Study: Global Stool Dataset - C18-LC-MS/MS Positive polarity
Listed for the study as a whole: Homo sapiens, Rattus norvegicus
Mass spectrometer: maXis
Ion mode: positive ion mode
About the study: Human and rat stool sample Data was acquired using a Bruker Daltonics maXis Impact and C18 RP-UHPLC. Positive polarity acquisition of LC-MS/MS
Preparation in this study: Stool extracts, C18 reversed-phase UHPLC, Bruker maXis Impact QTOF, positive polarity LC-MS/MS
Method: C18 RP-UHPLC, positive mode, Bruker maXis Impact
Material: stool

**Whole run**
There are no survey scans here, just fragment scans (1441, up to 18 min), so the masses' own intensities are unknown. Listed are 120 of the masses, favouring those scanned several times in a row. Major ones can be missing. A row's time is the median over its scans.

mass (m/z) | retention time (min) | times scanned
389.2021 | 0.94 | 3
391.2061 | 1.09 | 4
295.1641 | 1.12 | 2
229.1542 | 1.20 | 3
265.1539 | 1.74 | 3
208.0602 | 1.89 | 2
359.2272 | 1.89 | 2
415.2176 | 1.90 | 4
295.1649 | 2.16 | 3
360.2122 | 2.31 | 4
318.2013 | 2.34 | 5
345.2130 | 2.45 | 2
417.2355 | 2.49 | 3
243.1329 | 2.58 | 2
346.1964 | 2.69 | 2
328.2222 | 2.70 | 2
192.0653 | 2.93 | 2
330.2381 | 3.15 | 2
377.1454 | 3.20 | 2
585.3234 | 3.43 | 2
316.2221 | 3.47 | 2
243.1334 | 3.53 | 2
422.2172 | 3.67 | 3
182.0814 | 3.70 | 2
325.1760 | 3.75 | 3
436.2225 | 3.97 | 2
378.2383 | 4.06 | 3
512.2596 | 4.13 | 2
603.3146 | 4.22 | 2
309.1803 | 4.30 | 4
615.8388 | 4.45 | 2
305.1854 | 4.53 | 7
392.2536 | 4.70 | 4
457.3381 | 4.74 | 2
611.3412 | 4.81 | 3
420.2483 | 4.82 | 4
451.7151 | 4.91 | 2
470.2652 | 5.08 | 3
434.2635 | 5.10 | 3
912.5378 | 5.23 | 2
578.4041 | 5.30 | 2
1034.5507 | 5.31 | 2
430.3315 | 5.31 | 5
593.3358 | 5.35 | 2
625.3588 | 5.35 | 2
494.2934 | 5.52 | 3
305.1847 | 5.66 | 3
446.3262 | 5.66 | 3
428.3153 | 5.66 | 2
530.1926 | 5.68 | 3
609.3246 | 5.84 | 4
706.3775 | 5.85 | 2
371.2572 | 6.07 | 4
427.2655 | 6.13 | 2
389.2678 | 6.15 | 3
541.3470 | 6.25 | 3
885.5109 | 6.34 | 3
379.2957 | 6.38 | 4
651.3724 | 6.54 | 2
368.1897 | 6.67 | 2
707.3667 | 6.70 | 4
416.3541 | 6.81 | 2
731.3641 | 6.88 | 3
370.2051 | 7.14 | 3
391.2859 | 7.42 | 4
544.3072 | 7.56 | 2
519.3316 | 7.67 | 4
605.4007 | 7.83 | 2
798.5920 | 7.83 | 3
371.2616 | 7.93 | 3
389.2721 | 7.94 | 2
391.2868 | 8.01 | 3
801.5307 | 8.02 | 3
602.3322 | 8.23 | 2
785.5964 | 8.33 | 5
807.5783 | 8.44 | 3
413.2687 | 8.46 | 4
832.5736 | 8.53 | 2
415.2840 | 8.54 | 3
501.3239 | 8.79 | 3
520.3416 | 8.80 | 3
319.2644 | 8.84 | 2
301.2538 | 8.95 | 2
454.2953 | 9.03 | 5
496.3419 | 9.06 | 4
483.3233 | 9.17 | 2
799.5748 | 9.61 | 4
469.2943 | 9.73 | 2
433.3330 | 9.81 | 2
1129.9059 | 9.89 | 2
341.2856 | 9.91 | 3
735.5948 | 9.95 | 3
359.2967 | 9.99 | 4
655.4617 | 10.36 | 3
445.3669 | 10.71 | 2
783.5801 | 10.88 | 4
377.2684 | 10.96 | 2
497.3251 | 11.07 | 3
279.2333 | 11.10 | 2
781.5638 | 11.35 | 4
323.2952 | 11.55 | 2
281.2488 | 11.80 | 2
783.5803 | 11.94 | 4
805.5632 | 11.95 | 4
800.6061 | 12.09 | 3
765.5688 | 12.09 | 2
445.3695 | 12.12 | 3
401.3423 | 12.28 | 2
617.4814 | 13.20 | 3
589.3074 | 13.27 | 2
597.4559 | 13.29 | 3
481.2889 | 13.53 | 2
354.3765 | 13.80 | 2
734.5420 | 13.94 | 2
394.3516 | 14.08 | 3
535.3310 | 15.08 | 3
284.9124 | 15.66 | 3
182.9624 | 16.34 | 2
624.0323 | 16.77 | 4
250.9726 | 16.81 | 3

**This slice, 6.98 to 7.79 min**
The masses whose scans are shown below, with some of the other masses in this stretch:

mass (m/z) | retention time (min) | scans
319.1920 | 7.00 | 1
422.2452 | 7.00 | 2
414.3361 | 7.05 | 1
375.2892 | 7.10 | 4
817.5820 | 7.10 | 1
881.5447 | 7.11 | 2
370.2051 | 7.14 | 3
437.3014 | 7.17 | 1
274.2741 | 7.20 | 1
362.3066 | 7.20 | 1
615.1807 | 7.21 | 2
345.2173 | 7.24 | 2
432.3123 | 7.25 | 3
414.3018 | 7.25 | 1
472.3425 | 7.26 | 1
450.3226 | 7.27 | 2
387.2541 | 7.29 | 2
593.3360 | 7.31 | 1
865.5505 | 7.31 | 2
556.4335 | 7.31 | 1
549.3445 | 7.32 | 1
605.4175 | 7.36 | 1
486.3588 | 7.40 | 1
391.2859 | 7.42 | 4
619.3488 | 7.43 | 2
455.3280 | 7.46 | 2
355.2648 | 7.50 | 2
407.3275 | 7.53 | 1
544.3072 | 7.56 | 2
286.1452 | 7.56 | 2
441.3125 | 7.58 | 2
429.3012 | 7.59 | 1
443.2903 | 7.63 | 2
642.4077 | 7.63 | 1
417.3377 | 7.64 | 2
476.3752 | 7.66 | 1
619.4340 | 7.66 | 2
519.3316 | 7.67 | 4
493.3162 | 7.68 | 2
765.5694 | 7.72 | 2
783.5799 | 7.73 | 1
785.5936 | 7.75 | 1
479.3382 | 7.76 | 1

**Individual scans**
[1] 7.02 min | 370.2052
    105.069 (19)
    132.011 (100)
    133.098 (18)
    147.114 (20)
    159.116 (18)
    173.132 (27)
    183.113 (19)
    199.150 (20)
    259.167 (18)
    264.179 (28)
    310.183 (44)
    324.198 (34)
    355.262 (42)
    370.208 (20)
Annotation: Tentative composition C19H32NO4S+. (p = 0.55).
Annotated peaks:
  105.069 C8H9+
  132.011 C4H6NO2S+
  159.116 C12H15+
  173.132 C13H17+ (loss of C6H15NO4S)
  264.179 C16H26NS+ (loss of C3H6O4)
  310.183 C17H28NO2S+ (loss of C2H4O2)
  324.198 C18H30NO2S+ (loss of CH2O2)
  370.208 C19H32NO4S+ (precursor)

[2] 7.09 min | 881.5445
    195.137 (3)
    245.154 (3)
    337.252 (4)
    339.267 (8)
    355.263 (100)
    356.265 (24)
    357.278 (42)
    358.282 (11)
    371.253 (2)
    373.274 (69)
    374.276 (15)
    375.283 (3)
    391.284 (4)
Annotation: Tentative composition C49H78NaO12+. This ion alone may not settle the call. (p = 0.53)

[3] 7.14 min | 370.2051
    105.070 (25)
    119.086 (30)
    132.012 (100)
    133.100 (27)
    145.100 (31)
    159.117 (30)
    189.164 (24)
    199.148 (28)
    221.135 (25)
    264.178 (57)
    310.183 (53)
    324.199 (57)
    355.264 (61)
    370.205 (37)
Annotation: Tentative composition C19H32NO4S+. (p = 0.61).
Annotated peaks:
  105.070 C8H9+
  119.086 C9H11+
  132.012 C4H6NO2S+
  133.100 C10H13+
  145.100 C11H13+
  159.117 C12H15+
  189.164 C14H21+ (loss of C5H11NO4S)
  199.148 C15H19+
  310.183 C17H28NO2S+ (loss of C2H4O2)
  324.199 C18H30NO2S+ (loss of CH2O2)
  370.205 C19H32NO4S+ (precursor)

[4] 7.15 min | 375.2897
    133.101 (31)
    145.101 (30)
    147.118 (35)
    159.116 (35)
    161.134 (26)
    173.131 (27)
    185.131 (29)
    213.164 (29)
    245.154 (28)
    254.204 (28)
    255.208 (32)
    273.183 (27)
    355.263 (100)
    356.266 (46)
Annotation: The ion is C24H39O3+. (p = 0.99).
Annotated peaks:
  133.101 C10H13+
  145.101 C11H13+
  147.118 C11H15+
  159.116 C12H15+
  161.134 C12H17+
  185.131 C14H17+ (loss of C10H22O3)
  213.164 C16H21+ (loss of C8H18O3)
  245.154 C16H21O2+ (loss of C8H18O)
  273.183 C18H25O2+ (loss of C6H14O)

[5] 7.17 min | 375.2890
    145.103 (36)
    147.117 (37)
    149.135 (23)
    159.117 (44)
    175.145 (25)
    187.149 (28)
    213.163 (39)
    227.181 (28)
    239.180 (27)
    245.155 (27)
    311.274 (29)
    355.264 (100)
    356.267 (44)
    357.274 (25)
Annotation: The ion is C24H39O3+. (p = 0.99).
Annotated peaks:
  145.103 C11H13+
  147.117 C11H15+
  159.117 C12H15+
  187.149 C14H19+ (loss of C10H20O3)
  213.163 C16H21+ (loss of C8H18O3)
  227.181 C17H23+ (loss of C7H16O3)
  245.155 C16H21O2+ (loss of C8H18O)
  311.274 C23H35+ (loss of CH2O2 + H2O)

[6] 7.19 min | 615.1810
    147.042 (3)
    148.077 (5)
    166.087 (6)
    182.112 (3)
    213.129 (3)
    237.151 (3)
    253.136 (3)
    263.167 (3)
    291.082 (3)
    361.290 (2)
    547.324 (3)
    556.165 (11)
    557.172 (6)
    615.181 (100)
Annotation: No annotation.

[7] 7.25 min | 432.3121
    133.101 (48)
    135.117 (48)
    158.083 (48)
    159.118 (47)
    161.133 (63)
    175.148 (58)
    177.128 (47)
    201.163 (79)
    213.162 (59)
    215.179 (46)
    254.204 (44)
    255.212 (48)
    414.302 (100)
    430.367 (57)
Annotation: The ion is C26H42NO4+. (p = 1.00).
Annotated peaks:
  133.101 C10H13+
  135.117 C10H15+
  158.083 C7H12NO3+
  159.118 C12H15+
  161.133 C12H17+
  175.148 C13H19+
  177.128 C12H17O+
  201.163 C15H21+
  213.162 C16H21+
  215.179 C16H23+
  255.212 C19H27+ (loss of C7H15NO4)
  414.302 C26H40NO3+ (loss of H2O)

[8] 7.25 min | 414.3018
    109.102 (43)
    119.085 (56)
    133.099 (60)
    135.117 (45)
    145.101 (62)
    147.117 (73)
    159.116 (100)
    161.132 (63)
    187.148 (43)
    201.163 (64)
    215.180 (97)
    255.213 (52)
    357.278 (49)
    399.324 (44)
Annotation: The ion is C26H40NO3+. (p = 1.00). Class: Steroids and steroid derivatives. May be an in-source fragment.
Annotated peaks:
  109.102 C8H13+
  119.085 C9H11+
  135.117 C10H15+
  145.101 C11H13+
  147.117 C11H15+
  159.116 C12H15+
  161.132 C12H17+
  187.148 C14H19+
  201.163 C15H21+
  215.180 C16H23+ (loss of C10H17NO3)
  255.213 C19H27+ (loss of C7H13NO3)
  357.278 C24H37O2+ (loss of C2H3NO)

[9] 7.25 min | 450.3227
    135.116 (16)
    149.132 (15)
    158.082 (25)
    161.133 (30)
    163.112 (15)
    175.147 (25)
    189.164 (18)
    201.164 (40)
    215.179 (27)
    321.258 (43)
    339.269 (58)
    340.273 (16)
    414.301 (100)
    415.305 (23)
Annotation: [M+H]+ of C26H43NO5, probably Glycoursodeoxycholic acid, CC(CCC(=O)NCC(=O)O)C1CCC2C3C(O)CC4CC(O)CCC4(C)C3CCC12C. (p = 0.83). Class: Steroids and steroid derivatives.
Annotated peaks:
  135.116 C10H15+
  149.132 C11H17+
  158.082 C7H12NO3+ from *C(C)CCC(=O)NCC(=O)O
  161.133 C12H17+
  163.112 C11H15O+
  175.147 C13H19+
  189.164 C14H21+
  201.164 C15H21+
  215.179 C16H23+
  321.258 C24H33+
  339.269 C24H35O+
  414.301 C26H40NO3+ (loss of 2 H2O)
Possible structures for C26H43NO5 [M+H]+ (probability):
  Glycoursodeoxycholic acid, CC(CCC(=O)NCC(=O)O)C1CCC2C3C(O)CC4CC(O)CCC4(C)C3CCC12C, p=83%
  glycodeoxycholic acid, CC(CCC(=O)NCC(=O)O)C1CCC2C3CCC4CC(O)CCC4(C)C3CC(O)C12C, p=3%
  something else, p=14%

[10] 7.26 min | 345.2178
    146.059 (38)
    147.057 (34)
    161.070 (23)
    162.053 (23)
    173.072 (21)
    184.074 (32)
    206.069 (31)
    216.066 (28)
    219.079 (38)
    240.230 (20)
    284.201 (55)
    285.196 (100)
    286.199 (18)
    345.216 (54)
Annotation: Losses from the precursor: C2H4O2 to 285.196. Ranked ion formulas (unconfirmed): C20H29N2O3+ 0.83. Top candidate: [M+H]+ of C20H28N2O3. Under C20H29N2O3+: fragments: 285.196 C18H25N2O+, 284.201 C19H26NO+, 219.079 C11H11N2O3+, 216.066 C12H10NO3+, 173.072 C10H9N2O+, 161.070 C9H9N2O+, 147.057 C8H7N2O+, 146.059 C9H8NO+.

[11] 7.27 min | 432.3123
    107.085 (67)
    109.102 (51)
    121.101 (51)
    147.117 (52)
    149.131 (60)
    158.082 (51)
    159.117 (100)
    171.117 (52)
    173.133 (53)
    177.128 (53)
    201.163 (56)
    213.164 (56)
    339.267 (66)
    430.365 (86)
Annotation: Appears at about the same time as scan 9, and together they fit one molecule, C26H43NO5, as [M+H]+ there and [M+H-H2O]+ here. [M+H-H2O]+ of C26H43NO5; probably Glycoursodeoxycholic acid, CC(CCC(=O)NCC(=O)O)C1CCC2C3C(O)CC4CC(O)CCC4(C)C3CCC12C or a near isomer. (p = 0.75).
Annotated peaks:
  107.085 C8H11+
  109.102 C8H13+
  121.101 C9H13+
  147.117 C11H15+
  149.131 C11H17+
  158.082 C7H12NO3+
  159.117 C12H15+
  171.117 C13H15+
  173.133 C13H17+
  177.128 C12H17O+
  201.163 C15H21+
  213.164 C16H21+
  339.267 C24H35O+ (loss of C2H7NO3)

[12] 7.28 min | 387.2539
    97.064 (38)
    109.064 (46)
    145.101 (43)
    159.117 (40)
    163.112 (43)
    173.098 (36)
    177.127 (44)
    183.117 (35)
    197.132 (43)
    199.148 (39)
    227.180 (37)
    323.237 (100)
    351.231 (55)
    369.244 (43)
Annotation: C24H35O4+; most likely C24H34O4 as [M+H]+. No structure assigned. (p = 0.90).
Annotated peaks:
  97.064 C6H9O+
  109.064 C7H9O+
  145.101 C11H13+
  159.117 C12H15+
  163.112 C11H15O+
  173.098 C12H13O+
  177.127 C12H17O+
  183.117 C14H15+
  197.132 C15H17+ (loss of C9H18O4)
  199.148 C15H19+ (loss of C9H16O4)
  227.180 C17H23+ (loss of C7H12O4)
  323.237 C23H31O+ (loss of CH2O2 + H2O)
  351.231 C24H31O2+ (loss of 2 H2O)
  369.244 C24H33O3+ (loss of H2O)
Possible structures for C24H34O4 [M+H]+ (probability):
  3,12-Dioxochol-4-en-24-oic Acid, CC(CCC(=O)O)C1CCC2C3CCC4=CC(=O)CCC4(C)C3CC(=O)C12C, p=39%
  something else, p=61%

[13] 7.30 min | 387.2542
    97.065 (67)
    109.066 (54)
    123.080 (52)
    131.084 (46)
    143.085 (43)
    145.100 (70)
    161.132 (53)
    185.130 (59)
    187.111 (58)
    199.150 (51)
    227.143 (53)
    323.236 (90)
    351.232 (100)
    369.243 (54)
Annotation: C24H35O4+; most likely C24H34O4 as [M+H]+. No structure assigned. (p = 0.76).
Annotated peaks:
  97.065 C6H9O+
  109.066 C7H9O+
  123.080 C8H11O+
  131.084 C10H11+
  143.085 C11H11+
  145.100 C11H13+
  161.132 C12H17+
  187.111 C13H15O+
  199.150 C15H19+ (loss of C9H16O4)
  227.143 C16H19O+ (loss of C8H16O3)
  323.236 C23H31O+ (loss of CH2O2 + H2O)
  351.232 C24H31O2+ (loss of 2 H2O)
  369.243 C24H33O3+ (loss of H2O)

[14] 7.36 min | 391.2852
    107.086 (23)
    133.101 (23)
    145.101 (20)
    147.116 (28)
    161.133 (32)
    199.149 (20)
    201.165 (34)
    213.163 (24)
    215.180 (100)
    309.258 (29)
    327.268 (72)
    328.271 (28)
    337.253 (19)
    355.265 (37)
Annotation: The ion is C24H39O4+. This ion alone may not settle the call. (p = 0.93).
Annotated peaks:
  107.086 C8H11+
  133.101 C10H13+
  145.101 C11H13+
  147.116 C11H15+
  161.133 C12H17+
  199.149 C15H19+ (loss of C9H20O4)
  201.165 C15H21+ (loss of C9H18O4)
  213.163 C16H21+ (loss of C8H18O4)
  215.180 C16H23+ (loss of C8H16O4)
  309.258 C23H33+
  327.268 C23H35O+ (loss of CH2O2 + H2O)
  337.253 C24H33O+ (loss of 3 H2O)
  355.265 C24H35O2+ (loss of 2 H2O)

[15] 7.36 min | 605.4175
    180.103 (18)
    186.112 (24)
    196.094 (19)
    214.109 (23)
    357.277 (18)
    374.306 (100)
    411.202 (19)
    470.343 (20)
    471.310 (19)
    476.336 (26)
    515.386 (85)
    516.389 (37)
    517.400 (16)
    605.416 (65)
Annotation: Ranked ion formulas (unconfirmed): C34H57N2O7+ 0.31.

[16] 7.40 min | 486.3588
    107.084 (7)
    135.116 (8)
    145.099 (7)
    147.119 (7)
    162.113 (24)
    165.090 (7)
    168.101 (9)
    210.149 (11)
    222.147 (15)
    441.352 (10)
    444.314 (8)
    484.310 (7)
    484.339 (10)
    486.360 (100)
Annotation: Tentative composition C28H49NNaO4+. This ion alone may not settle the call. (p = 0.84).
Annotated peaks:
  147.119 C11H15+
  162.113 C7H16NO3+
  444.314 C25H43NNaO4+ (loss of C3H6)
  486.360 C28H49NNaO4+ (precursor)

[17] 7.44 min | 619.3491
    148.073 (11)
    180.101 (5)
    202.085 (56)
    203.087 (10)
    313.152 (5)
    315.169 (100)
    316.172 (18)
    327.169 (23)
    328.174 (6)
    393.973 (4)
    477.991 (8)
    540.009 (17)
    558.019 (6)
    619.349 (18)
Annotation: [M+Na]+ of C33H48N4O6, probably Stercobilinogen, CCC1C(=O)NC(Cc2[nH]c(Cc3[nH]c(CC4NC(=O)C(C)C4CC)c(C)c3CCC(=O)O)c(CCC(=O)O)c2C)C1C. (p = 0.71).
Possible structures for C33H48N4O6 [M+Na]+ (probability):
  Stercobilinogen, CCC1C(=O)NC(Cc2[nH]c(Cc3[nH]c(CC4NC(=O)C(C)C4CC)c(C)c3CCC(=O)O)c(CCC(=O)O)c2C)C1C, p=71%
  something else, p=29%

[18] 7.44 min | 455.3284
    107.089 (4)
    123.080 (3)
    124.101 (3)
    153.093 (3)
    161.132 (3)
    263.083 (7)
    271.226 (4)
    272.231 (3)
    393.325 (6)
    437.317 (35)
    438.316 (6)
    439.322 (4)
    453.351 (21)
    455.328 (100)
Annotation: Tentative composition C28H43N2O3+. A better scan would help confirm this. (p = 0.78).
Annotated peaks:
  123.080 C8H11O+
  153.093 C9H13O2+
  161.132 C12H17+
  271.226 C16H31O3+ (loss of C12H12N2)
  393.325 C27H41N2+ (loss of CH2O3)
  437.317 C28H41N2O2+ (loss of H2O)
  455.328 C28H43N2O3+ (precursor)

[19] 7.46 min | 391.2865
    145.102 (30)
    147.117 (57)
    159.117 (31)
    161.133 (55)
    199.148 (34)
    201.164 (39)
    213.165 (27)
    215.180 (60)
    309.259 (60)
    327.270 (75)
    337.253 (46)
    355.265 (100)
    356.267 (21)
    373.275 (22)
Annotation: C24H38O4, seen as [M+H]+. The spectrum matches 12-Ketolithocholic acid, CC(CCC(=O)O)C1CCC2C3CCC4CC(O)CCC4(C)C3CC(=O)C12C (MSI level 2).
Annotated peaks:
  145.102 C11H13+
  147.117 C11H15+
  159.117 C12H15+
  161.133 C12H17+
  199.148 C15H19+ (loss of C9H20O4)
  201.164 C15H21+ (loss of C9H18O4)
  213.165 C16H21+ (loss of C8H18O4)
  215.180 C16H23+ (loss of C8H16O4)
  309.259 C23H33+
  327.270 C23H35O+ (loss of CH2O2 + H2O)
  337.253 C24H33O+ (loss of 3 H2O)
  355.265 C24H35O2+ (loss of 2 H2O)
  373.275 C24H37O3+ (loss of H2O)

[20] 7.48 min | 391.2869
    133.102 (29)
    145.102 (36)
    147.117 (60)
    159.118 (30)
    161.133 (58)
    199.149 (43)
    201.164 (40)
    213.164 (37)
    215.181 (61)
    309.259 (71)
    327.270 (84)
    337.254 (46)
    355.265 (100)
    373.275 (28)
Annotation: [M+H]+ of 12-Ketolithocholic acid (C24H38O4); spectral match. CC(CCC(=O)O)C1CCC2C3CCC4CC(O)CCC4(C)C3CC(=O)C12C.
Annotated peaks:
  133.102 C10H13+
  145.102 C11H13+
  147.117 C11H15+
  159.118 C12H15+
  161.133 C12H17+
  199.149 C15H19+ (loss of C9H20O4)
  201.164 C15H21+ (loss of C9H18O4)
  213.164 C16H21+ (loss of C8H18O4)
  215.181 C16H23+ (loss of C8H16O4)
  309.259 C23H33+
  327.270 C23H35O+ (loss of CH2O2 + H2O)
  337.254 C24H33O+ (loss of 3 H2O)
  355.265 C24H35O2+ (loss of 2 H2O)
  373.275 C24H37O3+ (loss of H2O)

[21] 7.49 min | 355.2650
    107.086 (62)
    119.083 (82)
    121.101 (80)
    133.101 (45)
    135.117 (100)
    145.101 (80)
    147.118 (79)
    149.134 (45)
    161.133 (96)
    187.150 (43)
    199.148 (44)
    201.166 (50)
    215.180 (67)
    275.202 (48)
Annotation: C24H35O2+; most likely C24H38O4 as [M+H-2H2O]+. No structure assigned. (p = 0.85).
Annotated peaks:
  107.086 C8H11+
  121.101 C9H13+
  133.101 C10H13+
  135.117 C10H15+
  145.101 C11H13+
  147.118 C11H15+
  149.134 C11H17+
  161.133 C12H17+ (loss of C12H18O2)
  187.150 C14H19+ (loss of C10H16O2)
  199.148 C15H19+ (loss of C9H16O2)
  201.166 C15H21+ (loss of C9H14O2)
  215.180 C16H23+ (loss of C8H12O2)
  275.202 C18H27O2+ (loss of C6H8)
Possible structures for C24H38O4 [M+H-2H2O]+ (probability):
  3alpha,12beta-Dihydroxy-5beta-chol-9(11)-en-24-oic Acid, CC(CCC(=O)O)C1CCC2C3CCC4CC(O)CCC4(C)C3=CC(O)C12C, p=7%
  CC(CCC(=O)O)C1CCC2C3C(O)CC4CCC=CC4(C)C3CC(O)C12C, p=3%
  something else, p=90%

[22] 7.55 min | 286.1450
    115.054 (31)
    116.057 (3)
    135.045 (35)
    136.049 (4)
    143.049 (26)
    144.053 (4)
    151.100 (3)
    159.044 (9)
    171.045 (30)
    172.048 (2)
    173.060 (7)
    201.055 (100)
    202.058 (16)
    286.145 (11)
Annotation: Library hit: Piperine; C17H19NO3; [M+H]+; O=C(C=CC=Cc1ccc2c(c1)OCO2)N1CCCCC1.
Annotated peaks:
  115.054 C9H7+ (loss of C8H13NO3)
  135.045 C8H7O2+ (loss of C9H13NO)
  143.049 C10H7O+ (loss of C7H13NO2)
  159.044 C10H7O2+ (loss of C7H13NO)
  171.045 C11H7O2+ (loss of C6H13NO)
  173.060 C11H9O2+ from *C=CC=Cc1ccc2c(c1)OCO2
  201.055 C12H9O3+ from *C(=O)C=CC=Cc1ccc2c(c1)OCO2
  286.145 C17H20NO3+ (precursor)

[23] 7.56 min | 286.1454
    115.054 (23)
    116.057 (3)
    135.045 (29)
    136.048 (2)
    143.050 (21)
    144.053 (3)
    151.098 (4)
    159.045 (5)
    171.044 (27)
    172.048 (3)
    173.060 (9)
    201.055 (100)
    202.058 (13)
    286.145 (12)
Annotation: Neutral formula C17H19NO3 ([M+H]+); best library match Piperine, SMILES O=C(C=CC=Cc1ccc2c(c1)OCO2)N1CCCCC1.
Annotated peaks:
  115.054 C9H7+ (loss of C8H13NO3)
  135.045 C8H7O2+ (loss of C9H13NO)
  143.050 C10H7O+ (loss of C7H13NO2)
  159.045 C10H7O2+ (loss of C7H13NO)
  171.044 C11H7O2+ (loss of C6H13NO)
  173.060 C11H9O2+ from *C=CC=Cc1ccc2c(c1)OCO2
  201.055 C12H9O3+ from *C(=O)C=CC=Cc1ccc2c(c1)OCO2
  286.145 C17H20NO3+ (precursor)

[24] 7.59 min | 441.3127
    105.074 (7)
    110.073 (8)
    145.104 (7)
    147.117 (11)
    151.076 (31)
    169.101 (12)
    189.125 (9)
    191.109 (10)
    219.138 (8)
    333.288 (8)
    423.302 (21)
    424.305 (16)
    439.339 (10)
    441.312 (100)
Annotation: Losses from the precursor: H2O to 423.302.

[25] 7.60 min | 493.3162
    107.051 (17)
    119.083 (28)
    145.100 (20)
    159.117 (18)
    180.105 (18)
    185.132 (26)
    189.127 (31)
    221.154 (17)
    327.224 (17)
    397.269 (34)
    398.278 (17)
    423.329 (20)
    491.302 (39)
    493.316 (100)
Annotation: Tentative composition C28H45O7+. A better scan would help confirm this.

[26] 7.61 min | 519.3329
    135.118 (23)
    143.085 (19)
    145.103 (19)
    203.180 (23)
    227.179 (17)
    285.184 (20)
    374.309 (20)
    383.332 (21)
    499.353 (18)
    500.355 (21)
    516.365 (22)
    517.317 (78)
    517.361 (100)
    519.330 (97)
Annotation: By mass alone: 135.118 C10H15+.

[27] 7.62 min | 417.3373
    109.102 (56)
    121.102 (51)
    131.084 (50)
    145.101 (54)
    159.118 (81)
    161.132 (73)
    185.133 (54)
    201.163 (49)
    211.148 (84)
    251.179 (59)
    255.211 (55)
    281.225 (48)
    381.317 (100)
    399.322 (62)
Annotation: Tentative composition C27H45O3+. (p = 0.54).
Annotated peaks:
  109.102 C8H13+
  121.102 C9H13+
  145.101 C11H13+
  159.118 C12H15+
  161.132 C12H17+
  185.133 C14H17+
  201.163 C15H21+
  211.148 C16H19+
  255.211 C19H27+ (loss of C8H18O3)
  381.317 C27H41O+ (loss of 2 H2O)

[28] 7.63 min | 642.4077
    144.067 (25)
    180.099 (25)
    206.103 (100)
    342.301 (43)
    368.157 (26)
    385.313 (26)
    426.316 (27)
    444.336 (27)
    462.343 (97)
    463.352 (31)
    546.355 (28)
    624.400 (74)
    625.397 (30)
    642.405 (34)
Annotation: Losses from the precursor: H2O to 624.400, C6H12O6 to 462.343.

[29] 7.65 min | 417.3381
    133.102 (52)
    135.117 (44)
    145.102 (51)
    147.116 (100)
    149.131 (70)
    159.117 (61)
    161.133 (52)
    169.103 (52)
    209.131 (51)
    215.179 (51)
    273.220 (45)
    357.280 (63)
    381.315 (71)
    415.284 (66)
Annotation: The ion is C27H45O3+. (p = 1.00).
Annotated peaks:
  133.102 C10H13+
  135.117 C10H15+
  145.102 C11H13+
  147.116 C11H15+
  159.117 C12H15+
  161.133 C12H17+
  169.103 C13H13+
  209.131 C16H17+
  215.179 C16H23+
  273.220 C19H29O+ (loss of C8H16O2)
  357.280 C24H37O2+ (loss of C3H8O)
  381.315 C27H41O+ (loss of 2 H2O)
Possible structures (probability):
  Calcitriol, C=C1C(=CC=C2CCCC3(C)C2CCC3C(C)CCCC(C)(C)O)CC(O)CC1O as [M+H]+, p=19%
  3alpha,7alpha,12alpha-trihydroxy-5beta-cholestan-26-al, CC(C=O)CCCC(C)C1CCC2C3C(O)CC4CC(O)CCC4(C)C3CC(O)C12C as [M+H-H2O]+, p=10%
  CC(C)C(=O)CCC(C)C1CCC2C3C(O)CC4CC(O)CCC4(C)C3CC(O)C12C as [M+H-H2O]+, p=5%
  3alpha,12alpha,25-Trihydroxy-5beta-cholestan-7-one, CC(CCCC(C)(C)O)C1CCC2C3C(=O)CC4CC(O)CCC4(C)C3CC(O)C12C as [M+H-H2O]+, p=5%
  Secalciferol, C=C1CCC(O)CC1=CC=C1CCCC2(C)C1CCC2C(C)CCC(O)C(C)(C)O as [M+H]+, p=3%
  something else, p=58%

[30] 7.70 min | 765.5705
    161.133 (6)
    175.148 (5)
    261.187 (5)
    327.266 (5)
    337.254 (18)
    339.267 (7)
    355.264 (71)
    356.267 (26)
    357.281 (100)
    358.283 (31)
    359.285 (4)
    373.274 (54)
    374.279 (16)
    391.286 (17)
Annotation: Tentative composition C48H77O7+. (p = 0.76).
Annotated peaks:
  161.133 C12H17+
  175.148 C13H19+
  261.187 C17H25O2+
  327.266 C23H35O+
  337.254 C24H33O+
  339.267 C24H35O+
  355.264 C24H35O2+
  357.281 C24H37O2+
  373.274 C24H37O3+
  391.286 C24H39O4+

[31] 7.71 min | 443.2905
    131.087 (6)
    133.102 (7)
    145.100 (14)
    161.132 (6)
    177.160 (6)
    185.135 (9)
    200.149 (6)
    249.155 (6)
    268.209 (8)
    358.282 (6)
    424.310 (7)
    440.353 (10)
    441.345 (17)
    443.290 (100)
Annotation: Tentative composition C26H39N2O4+. A better scan would help confirm this. (p = 0.78).
Annotated peaks:
  131.087 C10H11+
  133.102 C10H13+
  145.100 C11H13+
  161.132 C12H17+
  177.160 C8H21N2O2+
  185.135 C14H17+
  268.209 C19H26N+ (loss of C7H13NO4)
  443.290 C26H39N2O4+ (precursor)

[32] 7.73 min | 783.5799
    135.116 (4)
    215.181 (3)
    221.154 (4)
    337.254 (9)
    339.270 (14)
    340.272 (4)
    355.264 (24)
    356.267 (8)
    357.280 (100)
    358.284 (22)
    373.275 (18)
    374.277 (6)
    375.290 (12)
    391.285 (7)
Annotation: [M+H]+ of C48H78O8; a weak lead is CC(CCC(=O)O)C1CCC2C3C(O)CC4CC(OC(=O)CCC(C)C5CCC6C7C(O)CC8CC(O)CCC8(C)C7CC(O)C56C)CCC4(C)C3CCC12C or something close to it. (p = 0.52).
Annotated peaks:
  135.116 C10H15+
  337.254 C24H33O+
  339.270 C24H35O+
  355.264 C24H35O2+
  357.280 C24H37O2+
  373.275 C24H37O3+
  375.290 C24H39O3+
  391.285 C24H39O4+
Possible structures for C48H78O8 [M+H]+ (probability):
  CC(CCC(=O)O)C1CCC2C3C(O)CC4CC(OC(=O)CCC(C)C5CCC6C7C(O)CC8CC(O)CCC8(C)C7CC(O)C56C)CCC4(C)C3CCC12C, p=26%
  CC(CCC(=O)OC1CCC2(C)C(C1)CC(O)C1C2CC(O)C2(C)C(C(C)CCC(=O)O)CCC12)C1CCC2C3CCC4CC(O)CCC4(C)C3CC(O)C12C, p=10%
  CC(CCC(=O)OC1CCC2(C)C(C1)CC(O)C1C2CC(O)C2(C)C(C(C)CCC(=O)O)CCC12)C1CCC2C3C(O)CC4CC(O)CCC4(C)C3CCC12C, p=7%
  something else, p=57%

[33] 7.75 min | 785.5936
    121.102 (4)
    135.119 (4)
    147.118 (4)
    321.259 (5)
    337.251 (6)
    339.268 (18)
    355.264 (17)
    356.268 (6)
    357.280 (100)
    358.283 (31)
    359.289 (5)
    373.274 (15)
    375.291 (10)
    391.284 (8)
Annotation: The ion is C48H81O8+. (p = 1.00).
Annotated peaks:
  321.259 C24H33+
  337.251 C24H33O+
  339.268 C24H35O+
  355.264 C24H35O2+
  357.280 C24H37O2+
  373.274 C24H37O3+
  375.291 C24H39O3+
  391.284 C24H39O4+

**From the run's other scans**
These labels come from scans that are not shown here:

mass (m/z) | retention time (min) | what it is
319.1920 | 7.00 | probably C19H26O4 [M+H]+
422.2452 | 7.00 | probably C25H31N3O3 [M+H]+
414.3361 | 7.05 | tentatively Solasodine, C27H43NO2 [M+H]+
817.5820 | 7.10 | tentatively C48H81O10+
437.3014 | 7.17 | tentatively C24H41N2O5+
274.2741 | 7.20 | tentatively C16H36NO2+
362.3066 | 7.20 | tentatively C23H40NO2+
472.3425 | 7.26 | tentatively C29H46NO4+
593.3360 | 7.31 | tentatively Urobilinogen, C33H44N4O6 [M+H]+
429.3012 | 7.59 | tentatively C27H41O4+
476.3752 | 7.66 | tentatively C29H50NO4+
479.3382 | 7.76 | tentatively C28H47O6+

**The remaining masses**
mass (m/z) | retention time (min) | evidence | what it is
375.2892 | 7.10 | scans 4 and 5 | C24H39O3+
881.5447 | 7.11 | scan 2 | tentatively C49H78NaO12+
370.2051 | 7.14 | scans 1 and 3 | tentatively C19H32NO4S+
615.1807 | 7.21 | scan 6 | unassigned
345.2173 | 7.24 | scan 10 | unassigned
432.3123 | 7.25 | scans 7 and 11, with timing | probably [M+H-H2O]+ of the molecule that gives 450.3226 (likely Glycoursodeoxycholic acid)
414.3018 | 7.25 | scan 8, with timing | probably [M+H-2H2O]+ of the molecule that gives 450.3226 (likely Glycoursodeoxycholic acid)
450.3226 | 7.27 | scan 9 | likely Glycoursodeoxycholic acid, C26H43NO5 [M+H]+
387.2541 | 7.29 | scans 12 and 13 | probably C24H34O4 [M+H]+
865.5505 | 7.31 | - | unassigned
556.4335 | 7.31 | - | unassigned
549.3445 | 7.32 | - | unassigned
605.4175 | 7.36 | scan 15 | unassigned
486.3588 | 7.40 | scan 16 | tentatively C28H49NNaO4+
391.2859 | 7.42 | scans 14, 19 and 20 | putatively 12-Ketolithocholic acid, C24H38O4 [M+H]+
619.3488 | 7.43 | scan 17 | likely Stercobilinogen, C33H48N4O6 [M+Na]+
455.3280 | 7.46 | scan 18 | tentatively C28H43N2O3+
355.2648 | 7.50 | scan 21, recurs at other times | probably C24H38O4 [M+H-2H2O]+ (perhaps background, or a peak's tail)
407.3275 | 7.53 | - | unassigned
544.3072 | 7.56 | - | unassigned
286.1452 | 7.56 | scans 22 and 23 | putatively Piperine, C17H19NO3 [M+H]+
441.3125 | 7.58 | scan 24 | unassigned
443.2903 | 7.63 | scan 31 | tentatively C26H39N2O4+
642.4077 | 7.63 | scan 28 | unassigned
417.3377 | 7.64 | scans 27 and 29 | tentatively C27H45O3+
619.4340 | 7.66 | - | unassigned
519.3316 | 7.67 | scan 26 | unassigned
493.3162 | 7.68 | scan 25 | tentatively C28H45O7+
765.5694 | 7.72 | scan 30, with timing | probably [M+H-H2O]+ of the molecule that gives 783.5799 (C48H78O8)
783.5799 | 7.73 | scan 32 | tentatively CC(CCC(=O)O)C1CCC2C3C(O)CC4CC(OC(=O)CCC(C)C5CCC6C7C(O)CC8CC(O)CCC8(C)C7CC(O)C56C)CCC4(C)C3CCC12C or an isomer, C48H78O8 [M+H]+
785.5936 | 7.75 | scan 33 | C48H81O8+

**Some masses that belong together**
- At 7.27 min, 3 masses probably come from one molecule, likely Glycoursodeoxycholic acid (C26H43NO5): 450.3226 [M+H]+, 432.3123 [M+H-H2O]+ and 414.3018 [M+H-2H2O]+.
- At 7.73 min, 2 masses probably come from one molecule, tentatively CC(CCC(=O)O)C1CCC2C3C(O)CC4CC(OC(=O)CCC(C)C5CCC6C7C(O)CC8CC(O)CCC8(C)C7CC(O)C56C)CCC4(C)C3CCC12C or an isomer (C48H78O8): 783.5799 [M+H]+ and 765.5694 [M+H-H2O]+.